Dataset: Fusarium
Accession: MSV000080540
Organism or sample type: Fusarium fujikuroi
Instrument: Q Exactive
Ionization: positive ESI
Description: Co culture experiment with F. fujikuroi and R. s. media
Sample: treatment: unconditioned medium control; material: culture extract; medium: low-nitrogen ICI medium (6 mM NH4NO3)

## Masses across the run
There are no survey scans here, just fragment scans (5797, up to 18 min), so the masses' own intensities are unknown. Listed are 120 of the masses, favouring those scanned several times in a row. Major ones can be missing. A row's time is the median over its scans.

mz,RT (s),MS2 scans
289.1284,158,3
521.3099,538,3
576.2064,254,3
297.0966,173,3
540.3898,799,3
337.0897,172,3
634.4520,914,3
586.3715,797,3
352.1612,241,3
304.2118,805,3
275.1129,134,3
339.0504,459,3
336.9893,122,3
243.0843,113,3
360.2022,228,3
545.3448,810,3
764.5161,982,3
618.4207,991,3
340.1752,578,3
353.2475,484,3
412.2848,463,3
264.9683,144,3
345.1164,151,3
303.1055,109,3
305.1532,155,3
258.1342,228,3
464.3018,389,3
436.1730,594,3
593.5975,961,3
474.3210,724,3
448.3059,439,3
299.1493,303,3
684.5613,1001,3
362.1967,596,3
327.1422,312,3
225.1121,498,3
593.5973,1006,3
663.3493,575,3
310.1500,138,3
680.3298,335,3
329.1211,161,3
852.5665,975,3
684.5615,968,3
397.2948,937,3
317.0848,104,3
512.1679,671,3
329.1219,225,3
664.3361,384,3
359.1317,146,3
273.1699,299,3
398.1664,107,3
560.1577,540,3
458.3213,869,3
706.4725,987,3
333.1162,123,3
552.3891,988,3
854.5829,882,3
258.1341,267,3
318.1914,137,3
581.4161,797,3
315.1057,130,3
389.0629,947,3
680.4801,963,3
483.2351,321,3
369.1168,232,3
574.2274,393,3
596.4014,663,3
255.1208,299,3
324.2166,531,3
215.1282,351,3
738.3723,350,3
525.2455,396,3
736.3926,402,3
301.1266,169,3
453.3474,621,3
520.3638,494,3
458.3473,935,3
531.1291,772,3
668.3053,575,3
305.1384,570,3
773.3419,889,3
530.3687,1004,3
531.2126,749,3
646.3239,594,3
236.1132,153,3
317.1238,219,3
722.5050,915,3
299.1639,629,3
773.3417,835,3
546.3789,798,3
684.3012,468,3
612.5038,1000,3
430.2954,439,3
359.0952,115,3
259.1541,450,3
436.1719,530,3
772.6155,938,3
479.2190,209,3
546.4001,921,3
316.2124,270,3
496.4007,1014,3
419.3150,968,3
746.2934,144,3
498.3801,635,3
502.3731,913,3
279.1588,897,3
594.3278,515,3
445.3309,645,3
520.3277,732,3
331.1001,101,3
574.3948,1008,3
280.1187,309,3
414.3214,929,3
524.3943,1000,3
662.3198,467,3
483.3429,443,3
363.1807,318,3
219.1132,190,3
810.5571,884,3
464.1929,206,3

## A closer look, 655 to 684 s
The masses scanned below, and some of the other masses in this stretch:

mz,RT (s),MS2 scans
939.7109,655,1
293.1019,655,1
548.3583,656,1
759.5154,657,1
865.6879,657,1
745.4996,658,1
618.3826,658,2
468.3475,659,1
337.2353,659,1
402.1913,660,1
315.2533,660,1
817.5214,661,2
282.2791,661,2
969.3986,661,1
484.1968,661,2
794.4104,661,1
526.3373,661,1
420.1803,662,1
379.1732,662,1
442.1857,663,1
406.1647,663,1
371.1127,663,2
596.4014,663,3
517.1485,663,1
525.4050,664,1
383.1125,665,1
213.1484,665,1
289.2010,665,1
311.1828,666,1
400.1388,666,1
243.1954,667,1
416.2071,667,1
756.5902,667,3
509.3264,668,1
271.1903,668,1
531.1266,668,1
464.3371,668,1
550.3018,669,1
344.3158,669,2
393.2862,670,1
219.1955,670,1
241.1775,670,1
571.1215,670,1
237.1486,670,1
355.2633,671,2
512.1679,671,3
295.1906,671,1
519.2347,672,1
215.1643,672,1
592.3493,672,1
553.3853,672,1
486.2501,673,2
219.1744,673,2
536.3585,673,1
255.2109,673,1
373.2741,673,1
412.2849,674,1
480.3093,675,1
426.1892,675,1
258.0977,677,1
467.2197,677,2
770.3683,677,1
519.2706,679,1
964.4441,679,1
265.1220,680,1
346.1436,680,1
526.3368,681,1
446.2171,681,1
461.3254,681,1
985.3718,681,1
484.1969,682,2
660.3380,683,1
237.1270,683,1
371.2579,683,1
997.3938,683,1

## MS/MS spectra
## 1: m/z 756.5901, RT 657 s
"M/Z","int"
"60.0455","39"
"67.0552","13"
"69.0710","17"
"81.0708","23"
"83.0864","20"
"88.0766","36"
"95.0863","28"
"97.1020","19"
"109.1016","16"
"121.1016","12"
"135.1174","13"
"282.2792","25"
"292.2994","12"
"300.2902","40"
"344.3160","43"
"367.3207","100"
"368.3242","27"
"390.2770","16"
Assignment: C43H83NO7P+; most likely C43H82NO7P as [M+H]+. No structure assigned. Likely class: Glycerophospholipids. This scan alone may not settle the call.
Peaks: 60.0455 C2H6NO+ | 67.0552 C5H7+ | 69.0710 C5H9+ | 81.0708 C6H9+ | 83.0864 C6H11+ | 88.0766 C4H10NO+ | 95.0863 C7H11+ | 97.1020 C7H13+ | 109.1016 C8H13+ | 121.1016 C9H13+ | 135.1174 C10H15+ | 282.2792 C18H36NO+ | 292.2994 C20H38N+ | 300.2902 C18H38NO2+ | 344.3160 C20H42NO3+ | 367.3207 C23H43O3+ | 390.2770 C20H41NO4P+

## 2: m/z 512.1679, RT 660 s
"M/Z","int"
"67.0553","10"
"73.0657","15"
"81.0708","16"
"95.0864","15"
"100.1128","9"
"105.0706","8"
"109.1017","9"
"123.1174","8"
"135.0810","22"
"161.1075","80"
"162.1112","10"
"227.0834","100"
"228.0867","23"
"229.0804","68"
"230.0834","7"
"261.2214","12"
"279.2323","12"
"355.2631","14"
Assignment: C25H31KNO8+; most likely C25H31NO8 as [M+K]+. No structure assigned. Another ion of the same compound would help confirm this.
Peaks: 67.0553 C5H7+ | 73.0657 C4H9O+ | 81.0708 C6H9+ | 95.0864 C7H11+ | 100.1128 C6H14N+ | 105.0706 C8H9+ | 109.1017 C8H13+ | 123.1174 C9H15+ | 135.0810 C9H11O+ | 227.0834 C13H16KO+

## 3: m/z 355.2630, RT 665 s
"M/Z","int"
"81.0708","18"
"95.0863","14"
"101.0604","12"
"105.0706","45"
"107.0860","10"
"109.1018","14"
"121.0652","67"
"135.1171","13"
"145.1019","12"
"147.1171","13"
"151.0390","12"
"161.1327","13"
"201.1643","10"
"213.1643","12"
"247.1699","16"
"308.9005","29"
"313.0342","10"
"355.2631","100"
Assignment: C24H35O2+; most likely C24H38O4 as [M+H-2H2O]+. No structure assigned.
Chance of each structure for C24H38O4 [M+H-2H2O]+: Apocholic acid, CC(CCC(=O)O)C1CCC2=C3CCC4CC(O)CCC4(C)C3CC(O)C21C (0.21) | CC(CCC(=O)O)C1CCC2C3C(O)CC4CCC=CC4(C)C3CC(O)C12C (0.12) | not listed (0.67)
Peaks: 81.0708 C6H9+ | 95.0863 C7H11+ | 101.0604 C5H9O2+ | 105.0706 C8H9+ | 107.0860 C8H11+ | 109.1018 C8H13+ | 121.0652 C8H9O+ | 135.1171 C10H15+ | 145.1019 C11H13+ | 147.1171 C11H15+ | 161.1327 C12H17+ | 201.1643 C15H21+ | 213.1643 C16H21+ | 247.1699 C16H23O2+ | 355.2631 C24H35O2+ precursor

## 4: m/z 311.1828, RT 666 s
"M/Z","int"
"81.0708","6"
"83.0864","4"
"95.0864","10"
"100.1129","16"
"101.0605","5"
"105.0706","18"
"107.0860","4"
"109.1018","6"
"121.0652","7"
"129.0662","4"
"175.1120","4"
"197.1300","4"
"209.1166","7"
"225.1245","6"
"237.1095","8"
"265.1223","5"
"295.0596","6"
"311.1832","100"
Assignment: Low-mass fragments fit 109.1018 C8H13+, 107.0860 C8H11+, 105.0706 C8H9+, 101.0605 C5H9O2+, 100.1129 C6H14N+, 95.0864 C7H11+, 83.0864 C6H11+, 81.0708 C6H9+.

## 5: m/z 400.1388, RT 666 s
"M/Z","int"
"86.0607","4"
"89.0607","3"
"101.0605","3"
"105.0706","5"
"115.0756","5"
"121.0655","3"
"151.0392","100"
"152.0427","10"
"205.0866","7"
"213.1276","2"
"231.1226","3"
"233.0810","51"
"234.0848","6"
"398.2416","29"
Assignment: C21H22NO7+; most likely C21H18O7 as [M+NH4]+. No structure assigned.
Chance of each structure for C21H18O7 [M+NH4]+: mitorubrin, CC=CC1=CC2=CC(=O)C(C)(OC(=O)c3c(C)cc(O)cc3O)C(=O)C2=CO1 (0.36) | not listed (0.64)
Peaks: 105.0706 C8H9+ | 115.0756 C6H11O2+ | 151.0392 C8H7O3+ | 205.0866 C12H13O3+ | 233.0810 C13H13O4+

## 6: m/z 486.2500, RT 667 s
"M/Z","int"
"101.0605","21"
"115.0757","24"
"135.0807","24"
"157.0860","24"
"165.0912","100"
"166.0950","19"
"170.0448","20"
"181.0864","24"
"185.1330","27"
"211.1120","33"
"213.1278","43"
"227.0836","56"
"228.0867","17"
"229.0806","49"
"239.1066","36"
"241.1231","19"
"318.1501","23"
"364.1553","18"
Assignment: Low-mass fragments fit 101.0605 C5H9O2+.

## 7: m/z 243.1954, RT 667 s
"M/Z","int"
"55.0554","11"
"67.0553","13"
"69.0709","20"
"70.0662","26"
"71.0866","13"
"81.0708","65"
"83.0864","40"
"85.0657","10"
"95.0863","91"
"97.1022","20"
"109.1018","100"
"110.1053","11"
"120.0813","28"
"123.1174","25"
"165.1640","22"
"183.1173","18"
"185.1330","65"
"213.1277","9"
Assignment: Low-mass fragments fit 165.1640 C12H21+, 123.1174 C9H15+, 109.1018 C8H13+, 97.1022 C7H13+, 95.0863 C7H11+, 85.0657 C5H9O+, 83.0864 C6H11+, 81.0708 C6H9+, 71.0866 C5H11+, 69.0709 C5H9+, 67.0553 C5H7+, 55.0554 C4H7+.

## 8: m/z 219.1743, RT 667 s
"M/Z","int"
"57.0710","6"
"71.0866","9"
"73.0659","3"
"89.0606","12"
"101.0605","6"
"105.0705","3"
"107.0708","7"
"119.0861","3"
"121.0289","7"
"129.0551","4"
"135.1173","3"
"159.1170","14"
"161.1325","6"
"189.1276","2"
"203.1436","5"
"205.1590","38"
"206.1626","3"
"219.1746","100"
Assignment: Ion formula C15H23O+; adduct and structure open. This scan alone may not settle the call.
Chance of each structure for C15H24O2 [M+H-H2O]+: 2,6-di-tert-butyl-4-methoxyphenol, COc1cc(C(C)(C)C)c(O)c(C(C)(C)C)c1 (0.10) | 3,5-Di-tert-butyl-4-hydroxybenzyl alcohol, CC(C)(C)c1cc(CO)cc(C(C)(C)C)c1O (0.09) | not listed (0.81)
Peaks: 57.0710 C4H9+ | 71.0866 C5H11+ | 73.0659 C4H9O+ | 105.0705 C8H9+ | 119.0861 C9H11+ | 135.1173 C10H15+ loss of C5H8O | 159.1170 C12H15+ loss of C3H8O | 161.1325 C12H17+ loss of C3H6O | 189.1276 C13H17O+ loss of C2H6 | 203.1436 C14H19O+ loss of CH4 | 205.1590 C14H21O+ loss of CH2 | 219.1746 C15H23O+ precursor

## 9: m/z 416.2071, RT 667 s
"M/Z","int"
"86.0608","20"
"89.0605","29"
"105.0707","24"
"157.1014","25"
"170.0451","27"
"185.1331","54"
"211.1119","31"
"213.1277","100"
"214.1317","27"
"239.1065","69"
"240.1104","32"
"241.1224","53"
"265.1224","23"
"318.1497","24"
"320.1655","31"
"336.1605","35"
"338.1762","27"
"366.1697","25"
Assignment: Tentatively CC=C(C=C(C)C=C(C)C=CC=C(C)C(=O)C1C(=O)NC2(O)CCOC12)C(=O)OC or a related isomer (C23H29NO6, [M+H]+).
Chance of each structure for C23H29NO6 [M+H]+: CC=C(C=C(C)C=C(C)C=CC=C(C)C(=O)C1C(=O)NC2(O)CCOC12)C(=O)OC (0.41) | not listed (0.59)
Peaks: 86.0608 C4H8NO+ | 105.0707 C8H9+ | 157.1014 C12H13+ | 170.0451 C7H8NO4+ | 185.1331 C14H17+ | 211.1119 C15H15O+ | 213.1277 C15H17O+ | 239.1065 C16H15O2+ | 241.1224 C16H17O2+ | 265.1224 C18H17O2+ | 318.1497 C21H20NO2+ | 320.1655 C21H22NO2+ | 336.1605 C21H22NO3+ | 338.1762 C21H24NO3+ loss of C2H6O3 | 366.1697 C22H24NO4+

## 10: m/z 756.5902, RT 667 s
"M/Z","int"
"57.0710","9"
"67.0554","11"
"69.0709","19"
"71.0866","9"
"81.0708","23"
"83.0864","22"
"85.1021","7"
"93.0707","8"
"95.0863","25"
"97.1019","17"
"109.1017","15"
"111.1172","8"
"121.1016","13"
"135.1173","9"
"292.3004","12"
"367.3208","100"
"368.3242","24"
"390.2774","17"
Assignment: C43H83NO7P+; most likely C43H82NO7P as [M+H]+. No structure assigned. Likely class: Glycerophospholipids.
Peaks: 57.0710 C4H9+ | 67.0554 C5H7+ | 69.0709 C5H9+ | 71.0866 C5H11+ | 81.0708 C6H9+ | 83.0864 C6H11+ | 85.1021 C6H13+ | 93.0707 C7H9+ | 95.0863 C7H11+ | 97.1019 C7H13+ | 109.1017 C8H13+ | 111.1172 C8H15+ | 121.1016 C9H13+ | 135.1173 C10H15+ | 292.3004 C20H38N+ | 367.3208 C23H43O3+ | 390.2774 C20H41NO4P+

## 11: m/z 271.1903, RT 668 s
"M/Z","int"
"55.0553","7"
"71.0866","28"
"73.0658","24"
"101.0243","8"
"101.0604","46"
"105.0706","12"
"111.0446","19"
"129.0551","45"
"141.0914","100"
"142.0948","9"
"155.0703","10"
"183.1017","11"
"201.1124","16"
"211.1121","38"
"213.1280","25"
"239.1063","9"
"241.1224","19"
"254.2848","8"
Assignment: Ion formula C15H27O4+; adduct and structure open.
Peaks: 55.0553 C4H7+ | 71.0866 C5H11+ | 73.0658 C4H9O+ | 101.0243 C4H5O3+ | 101.0604 C5H9O2+ | 105.0706 C8H9+ | 111.0446 C6H7O2+ | 129.0551 C6H9O3+ | 141.0914 C8H13O2+ | 155.0703 C8H11O3+ | 183.1017 C10H15O3+ loss of C5H12O | 201.1124 C10H17O4+ loss of C5H10

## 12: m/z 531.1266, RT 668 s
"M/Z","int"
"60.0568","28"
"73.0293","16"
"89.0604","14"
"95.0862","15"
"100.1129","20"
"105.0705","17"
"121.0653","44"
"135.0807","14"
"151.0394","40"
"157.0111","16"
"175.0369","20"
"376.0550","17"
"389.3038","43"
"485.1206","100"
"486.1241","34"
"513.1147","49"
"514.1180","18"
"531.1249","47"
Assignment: Candidate ion formulas, none certain: C31H17F2N4O3+ 0.23. Low-mass fragments fit 105.0705 C8H9+, 100.1129 C6H14N+, 95.0862 C7H11+, 89.0604 C4H9O2+, 73.0293 C3H5O2+.

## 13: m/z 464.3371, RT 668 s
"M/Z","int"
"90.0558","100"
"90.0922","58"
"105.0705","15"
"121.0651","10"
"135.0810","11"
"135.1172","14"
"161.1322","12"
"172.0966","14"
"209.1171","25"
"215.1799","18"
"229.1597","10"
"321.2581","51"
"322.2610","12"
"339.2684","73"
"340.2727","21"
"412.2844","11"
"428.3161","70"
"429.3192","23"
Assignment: [M+H]+ of C27H45NO5. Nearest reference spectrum Ala-DCA, CC(NC(=O)CCC(C)C1CCC2C3CCC4CC(O)CCC4(C)C3CC(O)C12C)C(=O)O; the fit is partial, so an isomer is as likely. Could also be Ala-HDCA (CC(NC(=O)CCC(C)C1CCC2C3CC(O)C4CC(O)CCC4(C)C3CCC12C)C(=O)O).
Peaks: 90.0558 C3H8NO2+ | 105.0705 C8H9+ | 135.1172 C10H15+ | 161.1322 C12H17+ | 172.0966 C8H14NO3+ | 215.1799 C16H23+ | 229.1597 C16H21O+ | 321.2581 C24H33+ | 339.2684 C24H35O+ | 428.3161 C27H42NO3+ loss of 2 H2O

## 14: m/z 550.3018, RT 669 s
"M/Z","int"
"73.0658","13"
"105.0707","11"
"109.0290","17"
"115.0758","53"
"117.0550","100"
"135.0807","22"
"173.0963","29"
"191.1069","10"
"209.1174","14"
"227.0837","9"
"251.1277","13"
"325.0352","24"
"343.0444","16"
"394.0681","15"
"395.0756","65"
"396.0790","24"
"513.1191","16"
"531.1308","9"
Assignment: Best ion formula, uncertain: C29H44NO9+. Another ion of the same compound would help confirm this.
Peaks: 73.0658 C4H9O+ | 105.0707 C8H9+ | 109.0290 C6H5O2+ | 115.0758 C6H11O2+ | 117.0550 C5H9O3+ | 135.0807 C9H11O+ | 173.0963 C12H13O+ | 191.1069 C12H15O2+ | 209.1174 C12H17O3+ | 251.1277 C14H19O4+

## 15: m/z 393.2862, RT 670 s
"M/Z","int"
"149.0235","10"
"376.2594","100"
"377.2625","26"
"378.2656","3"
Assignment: Best ion formula, uncertain: C21H37N4O3+.
Chance of each structure for C21H33N3O3 [M+NH4]+: CC(C)(C)C(=O)Nc1cc(NC(=O)C(C)(C)C)cc(NC(=O)C(C)(C)C)c1 (0.25) | not listed (0.75)
Peaks: 149.0235 C8H5O3+ | 376.2594 C21H34N3O3+ loss of NH3

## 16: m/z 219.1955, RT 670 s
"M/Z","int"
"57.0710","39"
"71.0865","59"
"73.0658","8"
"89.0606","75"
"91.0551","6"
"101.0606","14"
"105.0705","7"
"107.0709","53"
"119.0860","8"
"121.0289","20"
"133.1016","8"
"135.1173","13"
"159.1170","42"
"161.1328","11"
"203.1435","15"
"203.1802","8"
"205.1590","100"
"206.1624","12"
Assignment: C12H27O3+; most likely C12H26O3 as [M+H]+. No structure assigned. Likely class: Organooxygen compounds.
Peaks: 57.0710 C4H9+ | 71.0865 C5H11+ | 73.0658 C4H9O+ | 101.0606 C5H9O2+ | 107.0709 C4H11O3+ | 135.1173 C10H15+

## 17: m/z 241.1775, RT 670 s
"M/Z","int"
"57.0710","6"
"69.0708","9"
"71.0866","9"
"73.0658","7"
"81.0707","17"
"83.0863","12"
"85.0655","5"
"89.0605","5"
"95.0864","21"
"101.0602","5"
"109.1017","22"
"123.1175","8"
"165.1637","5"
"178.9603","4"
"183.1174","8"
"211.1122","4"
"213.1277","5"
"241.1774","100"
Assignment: Appears at about the same time as scan 16, and the two masses fit one molecule, C12H26O3, as [M+H]+ there and [M+Na]+ here. The ion is then C12H26NaO3+.
Peaks: 57.0710 C4H9+ | 69.0708 C5H9+ | 71.0866 C5H11+ | 73.0658 C4H9O+ | 81.0707 C6H9+ | 83.0863 C6H11+ | 85.0655 C5H9O+ | 95.0864 C7H11+ | 101.0602 C5H9O2+ | 109.1017 C8H13+ | 123.1175 C9H15+ | 165.1637 C12H21+ | 241.1774 C12H26NaO3+ precursor

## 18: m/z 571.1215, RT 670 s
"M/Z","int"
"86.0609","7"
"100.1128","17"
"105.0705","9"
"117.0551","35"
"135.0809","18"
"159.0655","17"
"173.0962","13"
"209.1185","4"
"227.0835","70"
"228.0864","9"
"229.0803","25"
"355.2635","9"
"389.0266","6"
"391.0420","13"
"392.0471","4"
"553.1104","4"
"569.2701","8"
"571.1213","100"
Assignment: Low-mass fragments fit 117.0551 C5H9O3+, 105.0705 C8H9+, 100.1128 C6H14N+, 86.0609 C4H8NO+.

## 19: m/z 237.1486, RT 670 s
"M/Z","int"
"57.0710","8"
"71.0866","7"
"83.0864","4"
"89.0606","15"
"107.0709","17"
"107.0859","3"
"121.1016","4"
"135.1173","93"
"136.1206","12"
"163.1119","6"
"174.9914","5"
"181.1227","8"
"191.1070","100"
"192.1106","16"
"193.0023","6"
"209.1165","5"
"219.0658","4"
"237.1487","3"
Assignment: C14H21O3+; most likely C14H20O3 as [M+H]+. No structure assigned.
Peaks: 57.0710 C4H9+ | 71.0866 C5H11+ | 83.0864 C6H11+ | 107.0709 C4H11O3+ | 135.1173 C10H15+ | 163.1119 C11H15O+ loss of C3H6O2 | 181.1227 C11H17O2+ loss of C3H4O | 191.1070 C12H15O2+ loss of C2H6O | 237.1487 C14H21O3+ precursor

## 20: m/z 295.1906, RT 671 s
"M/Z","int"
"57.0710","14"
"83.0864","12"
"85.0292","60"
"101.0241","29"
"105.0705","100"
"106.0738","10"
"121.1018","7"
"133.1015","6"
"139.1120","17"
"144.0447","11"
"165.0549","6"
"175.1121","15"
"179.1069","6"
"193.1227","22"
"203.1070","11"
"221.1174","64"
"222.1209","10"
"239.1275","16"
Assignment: C17H27O4+; most likely C17H26O4 as [M+H]+. No structure assigned.
Peaks: 57.0710 C4H9+ | 83.0864 C6H11+ | 85.0292 C4H5O2+ | 101.0241 C4H5O3+ | 105.0705 C8H9+ | 121.1018 C9H13+ | 133.1015 C10H13+ | 139.1120 C9H15O+ | 165.0549 C9H9O3+ | 175.1121 C12H15O+ | 179.1069 C11H15O2+ | 193.1227 C12H17O2+ | 221.1174 C13H17O3+ loss of C4H10O | 239.1275 C13H19O4+ loss of C4H8

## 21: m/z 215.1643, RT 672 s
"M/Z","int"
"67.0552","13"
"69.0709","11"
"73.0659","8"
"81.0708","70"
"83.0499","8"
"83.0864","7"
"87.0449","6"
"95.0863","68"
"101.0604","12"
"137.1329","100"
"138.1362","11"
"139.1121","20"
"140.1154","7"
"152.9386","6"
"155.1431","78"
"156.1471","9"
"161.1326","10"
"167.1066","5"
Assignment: C12H23O3+; most likely C12H22O3 as [M+H]+. No structure assigned.
Peaks: 67.0552 C5H7+ | 69.0709 C5H9+ | 73.0659 C4H9O+ | 81.0708 C6H9+ | 83.0499 C5H7O+ | 83.0864 C6H11+ | 87.0449 C4H7O2+ | 95.0863 C7H11+ | 101.0604 C5H9O2+ | 137.1329 C10H17+ loss of C2H6O3 | 139.1121 C9H15O+ loss of C3H8O2 | 155.1431 C10H19O+ loss of C2H4O2 | 161.1326 C12H17+ loss of 3 H2O | 167.1066 C10H15O2+

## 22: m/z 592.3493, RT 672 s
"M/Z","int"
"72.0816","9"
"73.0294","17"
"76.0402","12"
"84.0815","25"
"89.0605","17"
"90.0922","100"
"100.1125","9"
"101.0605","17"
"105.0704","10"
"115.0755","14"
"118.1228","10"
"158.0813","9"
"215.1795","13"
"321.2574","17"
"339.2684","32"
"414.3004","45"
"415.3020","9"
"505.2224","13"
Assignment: Candidate ion formulas, none certain: C32H50NO9+ 0.33. Low-mass fragments fit 118.1228 C6H16NO+, 105.0704 C8H9+, 101.0605 C5H9O2+, 100.1125 C6H14N+, 90.0922 C4H12NO+, 89.0605 C4H9O2+, 84.0815 C5H10N+, 76.0402 C2H6NO2+, 73.0294 C3H5O2+, 72.0816 C4H10N+. Possible markers: 89.0605 (polyethylene glycol unit), 84.0815 (lysine or pipecolate immonium).

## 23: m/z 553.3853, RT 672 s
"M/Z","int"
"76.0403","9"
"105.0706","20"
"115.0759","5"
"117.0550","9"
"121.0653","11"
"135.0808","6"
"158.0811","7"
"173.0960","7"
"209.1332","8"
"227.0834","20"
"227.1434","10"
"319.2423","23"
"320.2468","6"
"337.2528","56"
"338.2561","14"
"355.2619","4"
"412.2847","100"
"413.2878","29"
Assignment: C30H53N2O7+; most likely C30H49NO7 as [M+NH4]+. No structure assigned. Likely class: Steroids and steroid derivatives.
Peaks: 76.0403 C2H6NO2+ | 105.0706 C8H9+ | 115.0759 C6H11O2+ | 117.0550 C5H9O3+ | 121.0653 C8H9O+ | 135.0808 C9H11O+ | 158.0811 C7H12NO3+ | 173.0960 C12H13O+ | 209.1332 C16H17+ | 227.0834 C13H11N2O2+ | 227.1434 C16H19O+ | 355.2619 C19H35N2O4+ | 412.2847 C23H40O6+•

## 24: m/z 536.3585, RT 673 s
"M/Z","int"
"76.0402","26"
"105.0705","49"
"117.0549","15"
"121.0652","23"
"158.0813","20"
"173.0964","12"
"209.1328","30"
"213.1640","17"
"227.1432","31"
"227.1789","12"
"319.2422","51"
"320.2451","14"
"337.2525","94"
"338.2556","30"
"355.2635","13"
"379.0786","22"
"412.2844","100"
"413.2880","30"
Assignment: Elutes with scan 23, and the two masses fit one molecule, C30H49NO7, as [M+NH4]+ there and [M+H]+ here. So this ion is probably C30H50NO7+.
Peaks: 76.0402 C2H6NO2+ | 105.0705 C8H9+ | 117.0549 C5H9O3+ | 121.0652 C8H9O+ | 158.0813 C7H12NO3+ | 173.0964 C12H13O+ | 209.1328 C16H17+ | 213.1640 C16H21+ | 227.1432 C16H19O+ | 227.1789 C17H23+ | 355.2635 C24H35O2+ | 412.2844 C23H40O6+•

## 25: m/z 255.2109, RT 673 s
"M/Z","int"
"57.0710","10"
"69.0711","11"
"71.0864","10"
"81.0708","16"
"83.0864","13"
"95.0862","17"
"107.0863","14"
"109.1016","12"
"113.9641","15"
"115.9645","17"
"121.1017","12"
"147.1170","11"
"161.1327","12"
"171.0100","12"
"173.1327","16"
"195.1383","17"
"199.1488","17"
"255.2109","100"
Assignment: Losses from the precursor: C4H8 to 199.1488. Low-mass fragments fit 173.1327 C13H17+, 161.1327 C12H17+, 147.1170 C11H15+, 121.1017 C9H13+, 109.1016 C8H13+, 107.0863 C8H11+, 95.0862 C7H11+, 83.0864 C6H11+, 81.0708 C6H9+, 71.0864 C5H11+, 69.0711 C5H9+, 57.0710 C4H9+.

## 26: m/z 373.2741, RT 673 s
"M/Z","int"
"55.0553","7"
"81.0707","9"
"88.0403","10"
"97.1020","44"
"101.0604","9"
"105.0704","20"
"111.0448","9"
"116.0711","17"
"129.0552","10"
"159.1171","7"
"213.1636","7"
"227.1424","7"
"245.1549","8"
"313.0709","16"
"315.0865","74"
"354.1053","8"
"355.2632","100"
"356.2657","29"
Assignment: Ion formula C24H37O3+; adduct and structure open.
Peaks: 55.0553 C4H7+ | 81.0707 C6H9+ | 97.1020 C7H13+ | 101.0604 C5H9O2+ | 105.0704 C8H9+ | 111.0448 C6H7O2+ | 129.0552 C6H9O3+ | 159.1171 C12H15+ | 213.1636 C16H21+ | 245.1549 C16H21O2+ | 355.2632 C24H35O2+ loss of H2O

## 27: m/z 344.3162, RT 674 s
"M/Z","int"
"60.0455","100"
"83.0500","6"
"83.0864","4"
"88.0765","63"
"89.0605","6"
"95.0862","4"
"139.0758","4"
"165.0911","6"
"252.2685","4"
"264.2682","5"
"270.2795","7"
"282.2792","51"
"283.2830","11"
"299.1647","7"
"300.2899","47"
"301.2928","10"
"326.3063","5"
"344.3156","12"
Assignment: Ion formula C20H42NO3+; adduct and structure open.
Chance of each structure for C20H41NO3 [M+H]+: 4-(hydroxymethyl)-2-methyl-6-tetradecyl-1,3-oxazinan-5-ol, CCCCCCCCCCCCCCC1OC(C)NC(CO)C1O (0.39) | not listed (0.61)
Peaks: 60.0455 C2H6NO+ | 83.0500 C5H7O+ | 88.0765 C4H10NO+ | 139.0758 C8H11O2+ | 252.2685 C17H34N+ loss of C3H8O3 | 264.2682 C18H34N+ | 270.2795 C17H36NO+ loss of C3H6O2 | 282.2792 C18H36NO+ loss of C2H6O2 | 300.2899 C18H38NO2+ loss of C2H4O | 326.3063 C20H40NO2+ loss of H2O | 344.3156 C20H42NO3+ precursor

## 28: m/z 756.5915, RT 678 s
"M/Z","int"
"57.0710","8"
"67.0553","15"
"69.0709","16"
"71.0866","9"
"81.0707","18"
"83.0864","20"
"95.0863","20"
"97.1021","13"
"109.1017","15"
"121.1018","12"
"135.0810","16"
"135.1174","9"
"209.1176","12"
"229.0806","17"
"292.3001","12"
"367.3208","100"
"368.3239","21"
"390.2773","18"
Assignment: C43H83NO7P+; most likely C43H82NO7P as [M+H]+. No structure assigned. Likely class: Glycerophospholipids.
Peaks: 57.0710 C4H9+ | 67.0553 C5H7+ | 69.0709 C5H9+ | 71.0866 C5H11+ | 81.0707 C6H9+ | 83.0864 C6H11+ | 95.0863 C7H11+ | 97.1021 C7H13+ | 109.1017 C8H13+ | 121.1018 C9H13+ | 135.0810 C9H11O+ | 135.1174 C10H15+ | 209.1176 C12H17O3+ | 292.3001 C20H38N+ | 367.3208 C23H43O3+ | 390.2773 C20H41NO4P+

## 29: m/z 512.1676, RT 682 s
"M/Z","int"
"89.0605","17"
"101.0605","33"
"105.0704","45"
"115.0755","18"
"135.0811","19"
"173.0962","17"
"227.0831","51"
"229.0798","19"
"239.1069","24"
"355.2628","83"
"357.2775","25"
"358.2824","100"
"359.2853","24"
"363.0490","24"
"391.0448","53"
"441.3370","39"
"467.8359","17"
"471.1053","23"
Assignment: Best ion formula, uncertain: C25H31KNO8+. Another ion of the same compound would help confirm this. Much of the strong signal is not assigned to this ion.

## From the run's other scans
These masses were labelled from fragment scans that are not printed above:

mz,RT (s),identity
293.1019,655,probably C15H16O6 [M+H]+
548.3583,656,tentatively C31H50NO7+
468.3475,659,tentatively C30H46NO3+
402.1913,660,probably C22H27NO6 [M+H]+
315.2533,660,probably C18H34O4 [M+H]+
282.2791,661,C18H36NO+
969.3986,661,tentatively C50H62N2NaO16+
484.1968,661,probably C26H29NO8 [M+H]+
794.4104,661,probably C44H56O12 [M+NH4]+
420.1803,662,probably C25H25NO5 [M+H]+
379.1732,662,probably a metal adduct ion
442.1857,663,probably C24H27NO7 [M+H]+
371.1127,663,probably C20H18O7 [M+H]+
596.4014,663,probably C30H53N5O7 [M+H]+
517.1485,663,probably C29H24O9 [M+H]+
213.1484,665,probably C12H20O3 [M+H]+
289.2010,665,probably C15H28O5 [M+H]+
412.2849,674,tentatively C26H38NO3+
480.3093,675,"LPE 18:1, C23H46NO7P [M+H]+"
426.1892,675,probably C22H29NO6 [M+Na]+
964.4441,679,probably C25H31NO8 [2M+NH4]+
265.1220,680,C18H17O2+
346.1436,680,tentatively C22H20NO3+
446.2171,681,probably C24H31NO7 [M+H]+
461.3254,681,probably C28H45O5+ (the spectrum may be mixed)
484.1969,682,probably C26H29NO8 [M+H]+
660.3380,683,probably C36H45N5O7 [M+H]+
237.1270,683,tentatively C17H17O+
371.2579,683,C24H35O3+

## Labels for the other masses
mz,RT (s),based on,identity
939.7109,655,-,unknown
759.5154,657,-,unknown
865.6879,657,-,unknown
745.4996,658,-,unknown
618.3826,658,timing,probably [M+Na]+ of the molecule that gives 596.4014 (C30H53N5O7)
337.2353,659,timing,probably [M+Na]+ of the molecule that gives 315.2533 (C18H34O4)
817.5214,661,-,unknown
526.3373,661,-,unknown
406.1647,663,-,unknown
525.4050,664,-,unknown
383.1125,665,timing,probably [M+H]+ of the molecule that gives 400.1388 (C21H18O7)
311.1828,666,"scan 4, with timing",probably [M+Na]+ of the molecule that gives 289.2010 (C15H28O5)
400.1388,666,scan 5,probably C21H18O7 [M+NH4]+
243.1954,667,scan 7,unknown
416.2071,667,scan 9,"tentatively CC=C(C=C(C)C=C(C)C=CC=C(C)C(=O)C1C(=O)NC2(O)CCOC12)C(=O)OC or an isomer, C23H29NO6 [M+H]+"
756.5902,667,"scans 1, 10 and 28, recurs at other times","probably C43H82NO7P [M+H]+ (perhaps background, or a peak's tail)"
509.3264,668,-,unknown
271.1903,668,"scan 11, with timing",probably [M+H-H2O]+ of the molecule that gives 289.2010 (C15H28O5)
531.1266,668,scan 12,unknown
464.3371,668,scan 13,"tentatively Ala-DCA or an isomer, C27H45NO5 [M+H]+"
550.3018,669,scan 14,tentatively C29H44NO9+
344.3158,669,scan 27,C20H42NO3+
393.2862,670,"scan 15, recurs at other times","tentatively C21H37N4O3+ (perhaps background, or a peak's tail)"
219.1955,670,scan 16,probably C12H26O3 [M+H]+
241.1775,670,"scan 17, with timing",probably [M+Na]+ of the molecule that gives 219.1955 (C12H26O3)
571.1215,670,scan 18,unknown
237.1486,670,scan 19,probably C14H20O3 [M+H]+
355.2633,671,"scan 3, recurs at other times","probably C24H38O4 [M+H-2H2O]+ (perhaps background, or a peak's tail)"
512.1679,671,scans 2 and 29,probably C25H31NO8 [M+K]+
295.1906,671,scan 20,probably C17H26O4 [M+H]+
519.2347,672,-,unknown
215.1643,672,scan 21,probably C12H22O3 [M+H]+
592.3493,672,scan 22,unknown
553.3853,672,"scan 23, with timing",probably [M+NH4]+ of the molecule that gives 536.3585 (C30H49NO7)
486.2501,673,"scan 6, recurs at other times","unknown (perhaps background, or a peak's tail)"
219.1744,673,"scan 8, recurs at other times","probably C15H23O+ (perhaps background, or a peak's tail)"
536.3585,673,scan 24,probably C30H49NO7 [M+H]+
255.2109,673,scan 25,unknown
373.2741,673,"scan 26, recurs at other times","C24H37O3+ (perhaps background, or a peak's tail)"
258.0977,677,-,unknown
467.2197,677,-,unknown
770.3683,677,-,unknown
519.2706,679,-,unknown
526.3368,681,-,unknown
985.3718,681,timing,probably [2M+K]+ of the molecule that gives 964.4441 (C25H31NO8)
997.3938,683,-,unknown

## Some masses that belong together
- At 660 s, 2 masses probably come from one molecule, C18H34O4: 315.2533 [M+H]+ and 337.2353 [M+Na]+.
- At 663 s, 2 masses probably come from one molecule, C30H53N5O7: 596.4014 [M+H]+ and 618.3826 [M+Na]+.
- At 665 s, 3 masses probably come from one molecule, C15H28O5: 289.2010 [M+H]+, 311.1828 [M+Na]+ and 271.1903 [M+H-H2O]+.
- At 666 s, 2 masses probably come from one molecule, C21H18O7: 400.1388 [M+NH4]+ and 383.1125 [M+H]+.
- At 670 s, 2 masses probably come from one molecule, C12H26O3: 219.1955 [M+H]+ and 241.1775 [M+Na]+.
- At 673 s, 2 masses probably come from one molecule, C30H49NO7: 536.3585 [M+H]+ and 553.3853 [M+NH4]+.
- At 679 s, 2 masses probably come from one molecule, C25H31NO8: 964.4441 [2M+NH4]+ and 985.3718 [2M+K]+.